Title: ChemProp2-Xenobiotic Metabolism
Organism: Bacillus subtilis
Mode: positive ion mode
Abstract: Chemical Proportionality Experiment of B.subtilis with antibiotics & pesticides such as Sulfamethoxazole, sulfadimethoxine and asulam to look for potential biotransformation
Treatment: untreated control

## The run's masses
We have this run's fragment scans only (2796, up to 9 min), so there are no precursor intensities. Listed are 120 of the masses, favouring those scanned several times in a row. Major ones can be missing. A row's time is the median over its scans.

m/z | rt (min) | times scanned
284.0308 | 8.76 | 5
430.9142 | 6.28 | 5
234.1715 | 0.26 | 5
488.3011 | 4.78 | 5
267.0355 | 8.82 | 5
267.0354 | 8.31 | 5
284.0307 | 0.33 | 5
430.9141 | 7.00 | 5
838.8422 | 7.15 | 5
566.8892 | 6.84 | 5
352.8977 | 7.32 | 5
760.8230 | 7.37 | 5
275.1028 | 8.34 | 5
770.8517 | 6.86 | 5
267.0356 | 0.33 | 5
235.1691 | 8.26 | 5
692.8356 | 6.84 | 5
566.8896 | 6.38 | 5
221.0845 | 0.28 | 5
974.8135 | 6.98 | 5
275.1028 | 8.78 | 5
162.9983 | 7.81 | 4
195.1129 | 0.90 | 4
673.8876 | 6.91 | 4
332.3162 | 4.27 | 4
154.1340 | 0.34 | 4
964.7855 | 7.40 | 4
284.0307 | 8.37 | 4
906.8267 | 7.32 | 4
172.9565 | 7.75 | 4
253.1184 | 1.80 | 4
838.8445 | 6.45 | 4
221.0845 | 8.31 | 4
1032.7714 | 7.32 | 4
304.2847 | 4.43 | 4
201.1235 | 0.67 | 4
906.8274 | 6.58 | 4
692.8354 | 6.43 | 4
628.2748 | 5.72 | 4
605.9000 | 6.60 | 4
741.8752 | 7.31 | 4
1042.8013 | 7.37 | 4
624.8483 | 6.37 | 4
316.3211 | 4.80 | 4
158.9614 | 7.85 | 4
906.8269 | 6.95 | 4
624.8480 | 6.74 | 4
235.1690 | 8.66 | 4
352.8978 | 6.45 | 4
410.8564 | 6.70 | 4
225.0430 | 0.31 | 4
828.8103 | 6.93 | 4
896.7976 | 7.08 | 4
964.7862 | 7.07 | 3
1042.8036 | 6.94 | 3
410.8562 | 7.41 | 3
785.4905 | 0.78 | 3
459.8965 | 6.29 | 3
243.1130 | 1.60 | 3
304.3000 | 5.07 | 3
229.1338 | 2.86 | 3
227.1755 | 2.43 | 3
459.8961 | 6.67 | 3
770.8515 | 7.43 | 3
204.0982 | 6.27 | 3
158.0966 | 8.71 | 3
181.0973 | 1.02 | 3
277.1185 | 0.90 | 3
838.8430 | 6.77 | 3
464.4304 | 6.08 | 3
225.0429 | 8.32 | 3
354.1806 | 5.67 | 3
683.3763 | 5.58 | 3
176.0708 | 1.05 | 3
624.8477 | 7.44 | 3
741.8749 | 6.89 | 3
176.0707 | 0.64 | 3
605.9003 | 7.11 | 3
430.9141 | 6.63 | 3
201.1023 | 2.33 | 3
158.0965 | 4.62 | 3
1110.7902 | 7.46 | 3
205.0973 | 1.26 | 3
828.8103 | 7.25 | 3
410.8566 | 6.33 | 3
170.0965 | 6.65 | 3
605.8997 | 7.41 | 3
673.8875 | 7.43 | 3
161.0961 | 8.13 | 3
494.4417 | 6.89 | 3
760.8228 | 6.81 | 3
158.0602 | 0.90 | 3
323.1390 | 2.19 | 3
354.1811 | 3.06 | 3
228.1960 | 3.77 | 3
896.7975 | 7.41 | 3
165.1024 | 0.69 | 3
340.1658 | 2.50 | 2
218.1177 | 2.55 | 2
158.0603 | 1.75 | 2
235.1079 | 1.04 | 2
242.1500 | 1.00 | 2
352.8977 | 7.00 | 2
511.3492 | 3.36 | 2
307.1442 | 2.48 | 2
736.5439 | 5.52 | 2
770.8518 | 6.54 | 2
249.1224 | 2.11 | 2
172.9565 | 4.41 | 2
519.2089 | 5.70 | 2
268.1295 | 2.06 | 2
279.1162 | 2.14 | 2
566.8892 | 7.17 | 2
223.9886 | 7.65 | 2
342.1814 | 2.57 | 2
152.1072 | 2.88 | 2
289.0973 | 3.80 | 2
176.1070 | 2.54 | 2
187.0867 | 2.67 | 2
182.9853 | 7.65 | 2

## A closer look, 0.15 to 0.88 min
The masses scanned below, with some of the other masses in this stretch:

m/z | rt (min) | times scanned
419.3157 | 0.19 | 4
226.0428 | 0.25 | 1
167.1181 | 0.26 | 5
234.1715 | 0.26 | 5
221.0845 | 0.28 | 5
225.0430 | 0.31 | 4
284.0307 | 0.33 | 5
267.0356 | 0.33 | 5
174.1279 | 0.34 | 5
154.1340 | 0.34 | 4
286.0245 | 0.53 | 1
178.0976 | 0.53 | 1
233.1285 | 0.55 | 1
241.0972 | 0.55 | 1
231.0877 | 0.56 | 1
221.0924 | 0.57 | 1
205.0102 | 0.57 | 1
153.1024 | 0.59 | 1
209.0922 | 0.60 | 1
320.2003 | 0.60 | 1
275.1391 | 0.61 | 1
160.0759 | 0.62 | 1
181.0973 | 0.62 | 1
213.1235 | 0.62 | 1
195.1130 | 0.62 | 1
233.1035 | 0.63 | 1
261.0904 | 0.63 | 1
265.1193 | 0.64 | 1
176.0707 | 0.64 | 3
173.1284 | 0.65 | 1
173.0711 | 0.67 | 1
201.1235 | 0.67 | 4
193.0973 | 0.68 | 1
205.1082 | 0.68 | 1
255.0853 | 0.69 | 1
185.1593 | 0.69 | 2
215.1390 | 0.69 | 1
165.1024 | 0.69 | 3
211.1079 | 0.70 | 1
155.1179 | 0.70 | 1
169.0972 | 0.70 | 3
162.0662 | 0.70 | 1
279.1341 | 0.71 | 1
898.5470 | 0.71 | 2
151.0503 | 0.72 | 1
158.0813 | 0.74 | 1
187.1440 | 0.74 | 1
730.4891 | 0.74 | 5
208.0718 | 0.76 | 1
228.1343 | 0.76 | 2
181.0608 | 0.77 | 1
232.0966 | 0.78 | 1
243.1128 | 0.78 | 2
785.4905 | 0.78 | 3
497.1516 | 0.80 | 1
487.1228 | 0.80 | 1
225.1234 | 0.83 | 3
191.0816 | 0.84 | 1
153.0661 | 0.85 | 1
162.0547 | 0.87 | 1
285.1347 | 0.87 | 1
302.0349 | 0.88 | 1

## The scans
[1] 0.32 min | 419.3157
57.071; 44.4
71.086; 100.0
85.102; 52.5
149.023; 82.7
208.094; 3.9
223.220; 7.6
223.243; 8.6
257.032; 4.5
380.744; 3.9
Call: Likely formula C26H42O4 ([M+H]+, ion C26H43O4+). Class: Benzene and substituted derivatives.
Annotated peaks: m/z 223.243 C16H31+; m/z 149.023 C8H5O3+; m/z 85.102 C6H13+; m/z 71.086 C5H11+; m/z 57.071 C4H9+

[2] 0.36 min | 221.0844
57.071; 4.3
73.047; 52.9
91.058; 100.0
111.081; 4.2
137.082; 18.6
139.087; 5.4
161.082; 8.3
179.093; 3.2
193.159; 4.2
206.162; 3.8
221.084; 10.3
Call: Likely metal adduct ion.

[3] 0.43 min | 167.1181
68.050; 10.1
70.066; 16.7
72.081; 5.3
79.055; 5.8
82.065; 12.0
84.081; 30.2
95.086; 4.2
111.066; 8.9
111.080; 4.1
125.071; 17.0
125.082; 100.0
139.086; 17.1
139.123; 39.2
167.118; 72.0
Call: Composition C9H15N2O+; not identified further.
Annotated peaks: m/z 167.118 precursor; m/z 139.123 C8H15N2+ (CO lost); m/z 139.086 C7H11N2O+ (C2H4 lost); m/z 125.071 C6H9N2O+ (C3H6 lost); m/z 95.086 C7H11+ (C2H4N2O lost); m/z 84.081 C5H10N+ (C4H5NO lost); m/z 82.065 C5H8N+ (C4H7NO lost); m/z 79.055 C6H7+ (C3H8N2O lost); m/z 72.081 C4H10N+ (C5H5NO lost); m/z 70.066 C4H8N+ (C5H7NO lost); m/z 68.050 C4H6N+ (C5H9NO lost)

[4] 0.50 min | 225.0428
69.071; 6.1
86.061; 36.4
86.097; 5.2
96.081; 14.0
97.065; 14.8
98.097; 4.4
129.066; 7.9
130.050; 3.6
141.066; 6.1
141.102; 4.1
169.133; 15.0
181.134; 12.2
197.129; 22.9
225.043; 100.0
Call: Fragments with one fitting formula: 97.065 C6H9O+, 86.061 C4H8NO+. No formula scored well. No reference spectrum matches.

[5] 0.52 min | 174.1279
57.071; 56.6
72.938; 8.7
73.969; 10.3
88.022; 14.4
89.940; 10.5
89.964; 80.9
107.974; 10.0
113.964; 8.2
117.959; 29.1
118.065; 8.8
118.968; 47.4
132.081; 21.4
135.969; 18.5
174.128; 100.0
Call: Composition C12H16N+; not identified further. A better scan would help confirm this.

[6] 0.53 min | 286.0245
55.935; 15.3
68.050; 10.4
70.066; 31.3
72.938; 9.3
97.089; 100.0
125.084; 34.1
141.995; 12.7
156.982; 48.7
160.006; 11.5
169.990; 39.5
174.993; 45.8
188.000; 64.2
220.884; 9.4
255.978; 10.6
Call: Reads as iron adduct ion (FeC9H14N2O5+).

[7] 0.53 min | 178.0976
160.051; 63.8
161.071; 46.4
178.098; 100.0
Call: Ion formula probably C9H12N3O+.

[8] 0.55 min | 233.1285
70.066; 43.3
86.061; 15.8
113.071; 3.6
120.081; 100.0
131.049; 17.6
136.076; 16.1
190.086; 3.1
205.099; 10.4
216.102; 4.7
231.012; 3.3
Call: Likely formula C13H16N2O2 ([M+H]+, ion C13H17N2O2+). Class: Carboxylic acids and derivatives.
Structure candidates for C13H16N2O2 [M+H]+, most likely first: NC(Cc1ccccc1)C(=O)N1CCCC1=O (in silico) (0.09); 3-benzyl-1,6-dimethylpiperazine-2,5-dione, CC1C(=O)NC(Cc2ccccc2)C(=O)N1C (0.04); something else (0.87)
Annotated peaks: m/z 216.102 C13H14NO2+ (NH3 lost); m/z 136.076 C8H10NO+ (C5H7NO lost); m/z 131.049 C9H7O+; m/z 120.081 C8H10N+; m/z 86.061 C4H8NO+; m/z 70.066 C4H8N+

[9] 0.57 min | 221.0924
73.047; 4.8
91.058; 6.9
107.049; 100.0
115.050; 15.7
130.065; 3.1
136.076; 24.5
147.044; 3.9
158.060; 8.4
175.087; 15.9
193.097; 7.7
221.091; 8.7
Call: [M+H]+ of C11H12N2O3; probably O=C1CNC(=O)C(Cc2ccc(O)cc2)N1 or a near isomer. Class: Carboxylic acids and derivatives.
Annotated peaks: m/z 221.091 precursor; m/z 193.097 C10H13N2O2+ (CO lost); m/z 175.087 C10H11N2O+ (CH2O2 lost); m/z 158.060 C10H8NO+ (CH5NO2 lost); m/z 136.076 C8H10NO+ (C3H3NO2 lost); m/z 115.050 C4H7N2O2+; m/z 107.049 C7H7O+

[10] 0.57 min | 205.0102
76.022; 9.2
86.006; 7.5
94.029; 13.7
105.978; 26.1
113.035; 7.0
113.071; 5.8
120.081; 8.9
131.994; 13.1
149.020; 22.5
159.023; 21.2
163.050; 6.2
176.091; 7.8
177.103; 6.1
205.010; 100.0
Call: Ion formula probably C6H9N2O2S2+.
Structure candidates for C6H8N2O2S2 [M+H]+, most likely first: 3,4-dithia-7,9-diazabicyclo[4.2.2]decane-8,10-dione, O=C1NC2CSSCC1NC2=O (0.35); something else (0.65)
Annotated peaks: m/z 205.010 precursor; m/z 159.023 C5H7N2O2S+ (CH2S lost); m/z 149.020 C4H9N2S2+ (C2O2 lost); m/z 131.994 C4H6NS2+ (C2H3NO2 lost); m/z 113.071 C5H9N2O+ (COS2 lost); m/z 113.035 C4H5N2O2+ (C2H4S2 lost); m/z 105.978 C2H4NS2+ (C4H5NO2 lost); m/z 94.029 C5H4NO+; m/z 86.006 C3H4NS+; m/z 76.022 C2H6NS+

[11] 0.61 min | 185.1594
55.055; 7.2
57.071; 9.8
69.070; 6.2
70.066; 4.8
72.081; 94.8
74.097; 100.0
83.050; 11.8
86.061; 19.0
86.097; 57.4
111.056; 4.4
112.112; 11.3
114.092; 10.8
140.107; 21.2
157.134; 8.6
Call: No formula scored well. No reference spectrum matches.

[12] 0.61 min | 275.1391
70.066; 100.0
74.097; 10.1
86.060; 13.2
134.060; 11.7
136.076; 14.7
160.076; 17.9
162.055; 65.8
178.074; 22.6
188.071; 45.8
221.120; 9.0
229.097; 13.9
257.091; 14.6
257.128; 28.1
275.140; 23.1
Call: Ion formula probably C15H19N2O3+.
Annotated peaks: m/z 275.140 precursor; m/z 229.097 C13H13N2O2+ (C2H6O lost); m/z 188.071 C11H10NO2+ (C4H9NO lost); m/z 178.074 C9H10N2O2+•; m/z 162.055 C9H8NO2+; m/z 160.076 C10H10NO+; m/z 136.076 C8H10NO+; m/z 134.060 C8H8NO+; m/z 86.060 C4H8NO+; m/z 74.097 C4H12N+; m/z 70.066 C4H8N+

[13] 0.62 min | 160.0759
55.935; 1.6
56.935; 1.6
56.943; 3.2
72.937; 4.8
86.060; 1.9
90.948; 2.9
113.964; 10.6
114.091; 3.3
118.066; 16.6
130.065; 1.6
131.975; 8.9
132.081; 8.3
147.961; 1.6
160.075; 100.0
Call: [M+H]+ of C10H9NO; probably Indole-3-acetaldehyde, O=CCc1c[nH]c2ccccc12 or a near isomer.

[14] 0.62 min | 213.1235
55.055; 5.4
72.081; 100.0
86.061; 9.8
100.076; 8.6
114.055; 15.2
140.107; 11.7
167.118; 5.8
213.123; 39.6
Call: Likely formula C10H16N2O3 ([M+H]+, ion C10H17N2O3+). Class: Carboxylic acids and derivatives.
Structure candidates for C10H16N2O3 [M+H]+, most likely first: CC(C)C1NC(=O)C2C(O)CCN2C1=O (0.18); staphyloamide B, CC(C)C1NC(=O)C2(O)CCCN2C1=O (0.11); CC(C)C1NC(=O)C2CC(O)CN2C1=O (0.10); something else (0.61)
Annotated peaks: m/z 213.123 precursor; m/z 167.118 C9H15N2O+ (CH2O2 lost); m/z 140.107 C8H14NO+ (C2H3NO2 lost); m/z 114.055 C5H8NO2+ (C5H9NO lost); m/z 100.076 C5H10NO+; m/z 86.061 C4H8NO+; m/z 72.081 C4H10N+; m/z 55.055 C4H7+

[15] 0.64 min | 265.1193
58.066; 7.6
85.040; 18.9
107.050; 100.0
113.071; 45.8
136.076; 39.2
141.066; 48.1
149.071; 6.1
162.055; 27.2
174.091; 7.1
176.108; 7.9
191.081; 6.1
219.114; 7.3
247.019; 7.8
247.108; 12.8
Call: Tentatively CC(O)C1NC(=O)C(Cc2ccc(O)cc2)NC1=O or a related isomer (C13H16N2O4, [M+H]+). Class: Carboxylic acids and derivatives.
Annotated peaks: m/z 247.108 C13H15N2O3+ (H2O lost); m/z 219.114 C12H15N2O2+ (CH2O2 lost); m/z 191.081 C10H11N2O2+ (C3H6O2 lost); m/z 176.108 C11H14NO+ (C2H3NO3 lost); m/z 174.091 C11H12NO+ (C2H5NO3 lost); m/z 162.055 C9H8NO2+; m/z 149.071 C8H9N2O+; m/z 141.066 C6H9N2O2+; m/z 136.076 C8H10NO+; m/z 113.071 C5H9N2O+; m/z 107.050 C7H7O+; m/z 85.040 C3H5N2O+; m/z 58.066 C3H8N+

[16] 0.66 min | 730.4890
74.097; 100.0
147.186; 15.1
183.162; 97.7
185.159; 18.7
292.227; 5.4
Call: Ranked ion formulas (unconfirmed): C42H68NO9+ 0.50. The first would be C42H67NO9 as [M+H]+. If C42H68NO9+: peaks explained: 292.227 C18H30NO2+, 74.097 C4H12N+. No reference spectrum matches.

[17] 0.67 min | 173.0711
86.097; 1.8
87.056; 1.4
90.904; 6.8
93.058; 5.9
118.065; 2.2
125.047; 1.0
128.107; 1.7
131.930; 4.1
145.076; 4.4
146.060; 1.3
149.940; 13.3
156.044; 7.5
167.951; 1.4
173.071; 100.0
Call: Ion formula probably C10H9N2O+. Another ion of the same compound would help confirm this.

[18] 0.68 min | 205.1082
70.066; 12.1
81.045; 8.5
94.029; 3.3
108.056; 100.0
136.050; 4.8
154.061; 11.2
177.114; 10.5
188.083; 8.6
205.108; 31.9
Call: Ion formula probably C10H13N4O+. May be an in-source fragment.
Annotated peaks: m/z 205.108 precursor; m/z 188.083 C10H10N3O+ (NH3 lost); m/z 136.050 C6H6N3O+ (C4H7N lost); m/z 108.056 C5H6N3+ (C5H7NO lost); m/z 81.045 C4H5N2+; m/z 70.066 C4H8N+

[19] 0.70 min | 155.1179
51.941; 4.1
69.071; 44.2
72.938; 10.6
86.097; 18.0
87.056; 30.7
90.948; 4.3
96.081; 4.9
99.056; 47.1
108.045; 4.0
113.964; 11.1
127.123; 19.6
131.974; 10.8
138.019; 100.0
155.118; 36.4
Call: Composition C8H15N2O+; not identified further. A better scan would help confirm this.
Annotated peaks: m/z 155.118 precursor; m/z 127.123 C7H15N2+ (CO lost); m/z 99.056 C4H7N2O+ (C4H8 lost); m/z 96.081 C6H10N+ (C2H5NO lost); m/z 87.056 C3H7N2O+ (C5H8 lost); m/z 86.097 C5H12N+ (C3H3NO lost); m/z 69.071 C5H9+ (C3H6N2O lost)

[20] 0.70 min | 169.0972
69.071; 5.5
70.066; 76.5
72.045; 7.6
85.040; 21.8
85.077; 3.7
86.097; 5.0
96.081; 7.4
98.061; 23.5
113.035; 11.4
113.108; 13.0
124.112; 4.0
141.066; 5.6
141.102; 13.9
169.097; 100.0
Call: Likely formula C8H12N2O2 ([M+H]+, ion C8H13N2O2+).
Structure candidates for C8H12N2O2 [M+H]+, most likely first: Cyclo(-Ala-Pro), CC1N=C(O)C2CCCN2C1=O (0.19); something else (0.81)
Annotated peaks: m/z 169.097 precursor; m/z 141.102 C7H13N2O+ (CO lost); m/z 141.066 C6H9N2O2+ (C2H4 lost); m/z 113.108 C6H13N2+ (C2O2 lost); m/z 113.035 C4H5N2O2+ (C4H8 lost); m/z 98.061 C5H8NO+ (C3H5NO lost); m/z 96.081 C6H10N+ (C2H3NO2 lost); m/z 86.097 C5H12N+ (C3HNO2 lost); m/z 85.077 C4H9N2+ (C4H4O2 lost); m/z 85.040 C3H5N2O+ (C5H8O lost); m/z 72.045 C3H6NO+ (C5H7NO lost); m/z 70.066 C4H8N+ (C4H5NO2 lost); m/z 69.071 C5H9+

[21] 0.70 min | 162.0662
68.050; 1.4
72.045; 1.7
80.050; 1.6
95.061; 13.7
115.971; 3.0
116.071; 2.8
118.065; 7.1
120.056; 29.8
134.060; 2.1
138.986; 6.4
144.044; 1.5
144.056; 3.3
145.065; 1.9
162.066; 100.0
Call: Likely formula C8H7N3O ([M+H]+, ion C8H8N3O+).
Annotated peaks: m/z 162.066 precursor; m/z 144.056 C8H6N3+ (H2O lost); m/z 120.056 C6H6N3+ (C2H2O lost); m/z 95.061 C5H7N2+ (C3HNO lost); m/z 80.050 C5H6N+ (C3H2N2O lost); m/z 68.050 C4H6N+ (C4H2N2O lost)

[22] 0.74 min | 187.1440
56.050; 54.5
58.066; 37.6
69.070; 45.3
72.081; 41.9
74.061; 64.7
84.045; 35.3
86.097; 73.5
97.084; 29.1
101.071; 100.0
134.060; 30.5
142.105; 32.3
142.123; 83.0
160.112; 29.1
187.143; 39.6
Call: Likely formula C9H18N2O2 ([M+H]+, ion C9H19N2O2+).
Annotated peaks: m/z 187.143 precursor; m/z 142.123 C8H16NO+ (CH3NO lost); m/z 101.071 C4H9N2O+ (C5H10O lost); m/z 86.097 C5H12N+; m/z 84.045 C4H6NO+; m/z 74.061 C3H8NO+; m/z 72.081 C4H10N+; m/z 69.070 C5H9+; m/z 58.066 C3H8N+; m/z 56.050 C3H6N+

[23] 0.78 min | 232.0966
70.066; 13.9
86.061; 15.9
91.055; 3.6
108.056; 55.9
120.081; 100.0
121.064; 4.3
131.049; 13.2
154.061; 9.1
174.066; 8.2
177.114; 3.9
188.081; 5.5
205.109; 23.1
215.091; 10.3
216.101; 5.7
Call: Fragments with one fitting formula: 120.081 C8H10N+, 108.056 C5H6N3+, 86.061 C4H8NO+, 70.066 C4H8N+. Often a marker: 120.081 (phenylalanine immonium); isomers are possible. No formula scored well. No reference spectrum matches.

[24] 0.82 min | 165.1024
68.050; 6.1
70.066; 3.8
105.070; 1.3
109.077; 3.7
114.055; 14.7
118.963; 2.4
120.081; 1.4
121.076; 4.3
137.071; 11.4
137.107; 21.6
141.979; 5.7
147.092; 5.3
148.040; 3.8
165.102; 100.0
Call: Composition C9H13N2O+; not identified further.
Annotated peaks: m/z 165.102 precursor; m/z 147.092 C9H11N2+ (H2O lost); m/z 137.107 C8H13N2+ (CO lost); m/z 137.071 C7H9N2O+ (C2H4 lost); m/z 121.076 C7H9N2+ (C2H4O lost); m/z 120.081 C8H10N+ (CH3NO lost); m/z 109.077 C6H9N2+ (C3H4O lost); m/z 105.070 C8H9+ (CH4N2O lost); m/z 70.066 C4H8N+ (C5H5NO lost); m/z 68.050 C4H6N+ (C5H7NO lost)

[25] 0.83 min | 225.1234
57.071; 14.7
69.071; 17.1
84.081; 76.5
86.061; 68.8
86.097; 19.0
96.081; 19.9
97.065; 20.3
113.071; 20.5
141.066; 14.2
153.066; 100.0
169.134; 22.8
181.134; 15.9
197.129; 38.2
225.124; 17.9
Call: Composition C11H17N2O3+; not identified further.
Annotated peaks: m/z 225.124 precursor; m/z 197.129 C10H17N2O2+ (CO lost); m/z 181.134 C10H17N2O+ (CO2 lost); m/z 169.134 C9H17N2O+ (C2O2 lost); m/z 153.066 C7H9N2O2+ (C4H8O lost); m/z 141.066 C6H9N2O2+ (C5H8O lost); m/z 113.071 C5H9N2O+; m/z 97.065 C6H9O+; m/z 96.081 C6H10N+; m/z 86.097 C5H12N+; m/z 86.061 C4H8NO+; m/z 84.081 C5H10N+; m/z 69.071 C5H9+; m/z 57.071 C4H9+

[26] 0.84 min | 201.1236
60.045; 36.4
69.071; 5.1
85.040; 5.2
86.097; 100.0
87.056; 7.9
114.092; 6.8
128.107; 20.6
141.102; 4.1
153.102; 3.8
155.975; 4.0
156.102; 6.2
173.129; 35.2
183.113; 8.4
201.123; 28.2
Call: Likely formula C9H16N2O3 ([M+H]+, ion C9H17N2O3+). Class: Carboxylic acids and derivatives.
Annotated peaks: m/z 201.123 precursor; m/z 183.113 C9H15N2O2+ (H2O lost); m/z 173.129 C8H17N2O2+ (CO lost); m/z 156.102 C8H14NO2+ (CH3NO lost); m/z 141.102 C7H13N2O+ (C2H4O2 lost); m/z 128.107 C7H14NO+ (C2H3NO2 lost); m/z 114.092 C6H12NO+ (C3H5NO2 lost); m/z 87.056 C3H7N2O+; m/z 86.097 C5H12N+; m/z 85.040 C3H5N2O+; m/z 69.071 C5H9+; m/z 60.045 C2H6NO+

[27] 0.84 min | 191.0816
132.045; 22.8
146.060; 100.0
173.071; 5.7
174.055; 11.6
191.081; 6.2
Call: Composition C10H11N2O2+; not identified further.
Structure candidates for C10H10N2O2 [M+H]+, most likely first: 2-(2-hydroxy-3H-indol-3-yl)acetamide, NC(=O)CC1C(O)=Nc2ccccc21 (0.18); 2-hydroxy-3,4-dihydroquinoline-4-carboxamide, NC(=O)C1CC(O)=Nc2ccccc21 (0.05); something else (0.77)
Annotated peaks: m/z 191.081 precursor; m/z 174.055 C10H8NO2+ (NH3 lost); m/z 173.071 C10H9N2O+ (H2O lost); m/z 146.060 C9H8NO+ (CH3NO lost); m/z 132.045 C8H6NO+ (C2H5NO lost)

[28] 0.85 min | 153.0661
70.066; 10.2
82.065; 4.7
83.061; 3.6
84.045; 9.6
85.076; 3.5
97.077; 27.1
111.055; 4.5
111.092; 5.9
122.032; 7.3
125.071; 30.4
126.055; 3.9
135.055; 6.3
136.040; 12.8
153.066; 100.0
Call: Composition C7H9N2O2+; not identified further. May be an in-source fragment.
Annotated peaks: m/z 153.066 precursor; m/z 136.040 C7H6NO2+ (NH3 lost); m/z 135.055 C7H7N2O+ (H2O lost); m/z 126.055 C6H8NO2+ (HCN lost); m/z 125.071 C6H9N2O+ (CO lost); m/z 111.055 C5H7N2O+ (C2H2O lost); m/z 97.077 C5H9N2+ (C2O2 lost); m/z 84.045 C4H6NO+ (C3H3NO lost); m/z 83.061 C4H7N2+ (C3H2O2 lost); m/z 82.065 C5H8N+ (C2HNO2 lost); m/z 70.066 C4H8N+ (C3HNO2 lost)

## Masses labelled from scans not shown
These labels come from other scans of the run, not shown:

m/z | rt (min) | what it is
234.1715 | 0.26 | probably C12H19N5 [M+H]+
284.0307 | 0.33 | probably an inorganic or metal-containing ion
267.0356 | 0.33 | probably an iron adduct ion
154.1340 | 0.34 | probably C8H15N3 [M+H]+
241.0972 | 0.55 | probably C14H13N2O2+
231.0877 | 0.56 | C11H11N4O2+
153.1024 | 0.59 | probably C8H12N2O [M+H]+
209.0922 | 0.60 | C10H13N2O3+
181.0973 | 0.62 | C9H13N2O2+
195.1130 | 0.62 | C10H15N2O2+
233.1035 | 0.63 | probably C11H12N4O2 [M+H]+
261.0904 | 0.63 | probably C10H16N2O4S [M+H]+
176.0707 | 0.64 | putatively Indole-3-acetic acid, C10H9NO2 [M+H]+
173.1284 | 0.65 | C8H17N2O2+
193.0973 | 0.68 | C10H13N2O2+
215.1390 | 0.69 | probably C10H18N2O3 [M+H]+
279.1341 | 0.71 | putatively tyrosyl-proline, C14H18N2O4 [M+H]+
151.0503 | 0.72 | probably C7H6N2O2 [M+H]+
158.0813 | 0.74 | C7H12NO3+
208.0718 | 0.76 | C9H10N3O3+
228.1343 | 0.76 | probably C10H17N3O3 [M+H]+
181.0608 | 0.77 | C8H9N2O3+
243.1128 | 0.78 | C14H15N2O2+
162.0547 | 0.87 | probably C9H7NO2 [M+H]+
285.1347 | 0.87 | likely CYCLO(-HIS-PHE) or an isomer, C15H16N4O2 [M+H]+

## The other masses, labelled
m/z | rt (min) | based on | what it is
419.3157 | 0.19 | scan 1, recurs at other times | probably C26H42O4 [M+H]+ (perhaps background, or a peak's tail)
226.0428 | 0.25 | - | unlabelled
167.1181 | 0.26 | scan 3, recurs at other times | C9H15N2O+ (perhaps background, or a peak's tail)
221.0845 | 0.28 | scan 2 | probably a metal adduct ion
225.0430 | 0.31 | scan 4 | unlabelled
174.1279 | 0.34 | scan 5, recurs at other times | probably C12H16N+ (perhaps background, or a peak's tail)
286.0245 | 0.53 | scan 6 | probably an iron adduct ion
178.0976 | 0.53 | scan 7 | tentatively C9H12N3O+
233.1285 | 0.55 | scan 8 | probably C13H16N2O2 [M+H]+
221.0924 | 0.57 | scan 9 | likely O=C1CNC(=O)C(Cc2ccc(O)cc2)N1 or an isomer, C11H12N2O3 [M+H]+
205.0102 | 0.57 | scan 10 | tentatively C6H9N2O2S2+
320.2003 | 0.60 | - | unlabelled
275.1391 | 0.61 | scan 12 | tentatively C15H19N2O3+
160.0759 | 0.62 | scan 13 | likely Indole-3-acetaldehyde or an isomer, C10H9NO [M+H]+
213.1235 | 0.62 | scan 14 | probably C10H16N2O3 [M+H]+
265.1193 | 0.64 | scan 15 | tentatively CC(O)C1NC(=O)C(Cc2ccc(O)cc2)NC1=O or an isomer, C13H16N2O4 [M+H]+
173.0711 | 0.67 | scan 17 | tentatively C10H9N2O+
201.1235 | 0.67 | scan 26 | probably C9H16N2O3 [M+H]+
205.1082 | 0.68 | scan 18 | tentatively C10H13N4O+
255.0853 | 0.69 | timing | probably [M+Na]+ of the molecule that gives 233.1035 (C11H12N4O2)
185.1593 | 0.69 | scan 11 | unlabelled
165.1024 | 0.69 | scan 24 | C9H13N2O+
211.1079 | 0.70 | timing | probably [M+H-NH3]+ of the molecule that gives 228.1343 (C10H17N3O3)
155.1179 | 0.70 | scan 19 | probably C8H15N2O+
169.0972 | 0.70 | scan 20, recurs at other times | probably C8H12N2O2 [M+H]+ (perhaps background, or a peak's tail)
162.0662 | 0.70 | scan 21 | probably C8H7N3O [M+H]+
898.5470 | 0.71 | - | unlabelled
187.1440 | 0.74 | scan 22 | probably C9H18N2O2 [M+H]+
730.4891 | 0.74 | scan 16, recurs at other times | unlabelled (perhaps background, or a peak's tail)
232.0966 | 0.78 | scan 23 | unlabelled
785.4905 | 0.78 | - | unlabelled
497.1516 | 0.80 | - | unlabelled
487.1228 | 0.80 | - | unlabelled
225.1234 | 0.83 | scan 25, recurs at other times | C11H17N2O3+ (perhaps background, or a peak's tail)
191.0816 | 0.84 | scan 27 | C10H11N2O2+
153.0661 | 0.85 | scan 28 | C7H9N2O2+
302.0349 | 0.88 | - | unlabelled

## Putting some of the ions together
- At 0.63 min, 2 masses probably come from one molecule, C11H12N4O2: 233.1035 [M+H]+ and 255.0853 [M+Na]+.
- At 0.76 min, 2 masses probably come from one molecule, C10H17N3O3: 228.1343 [M+H]+ and 211.1079 [M+H-NH3]+.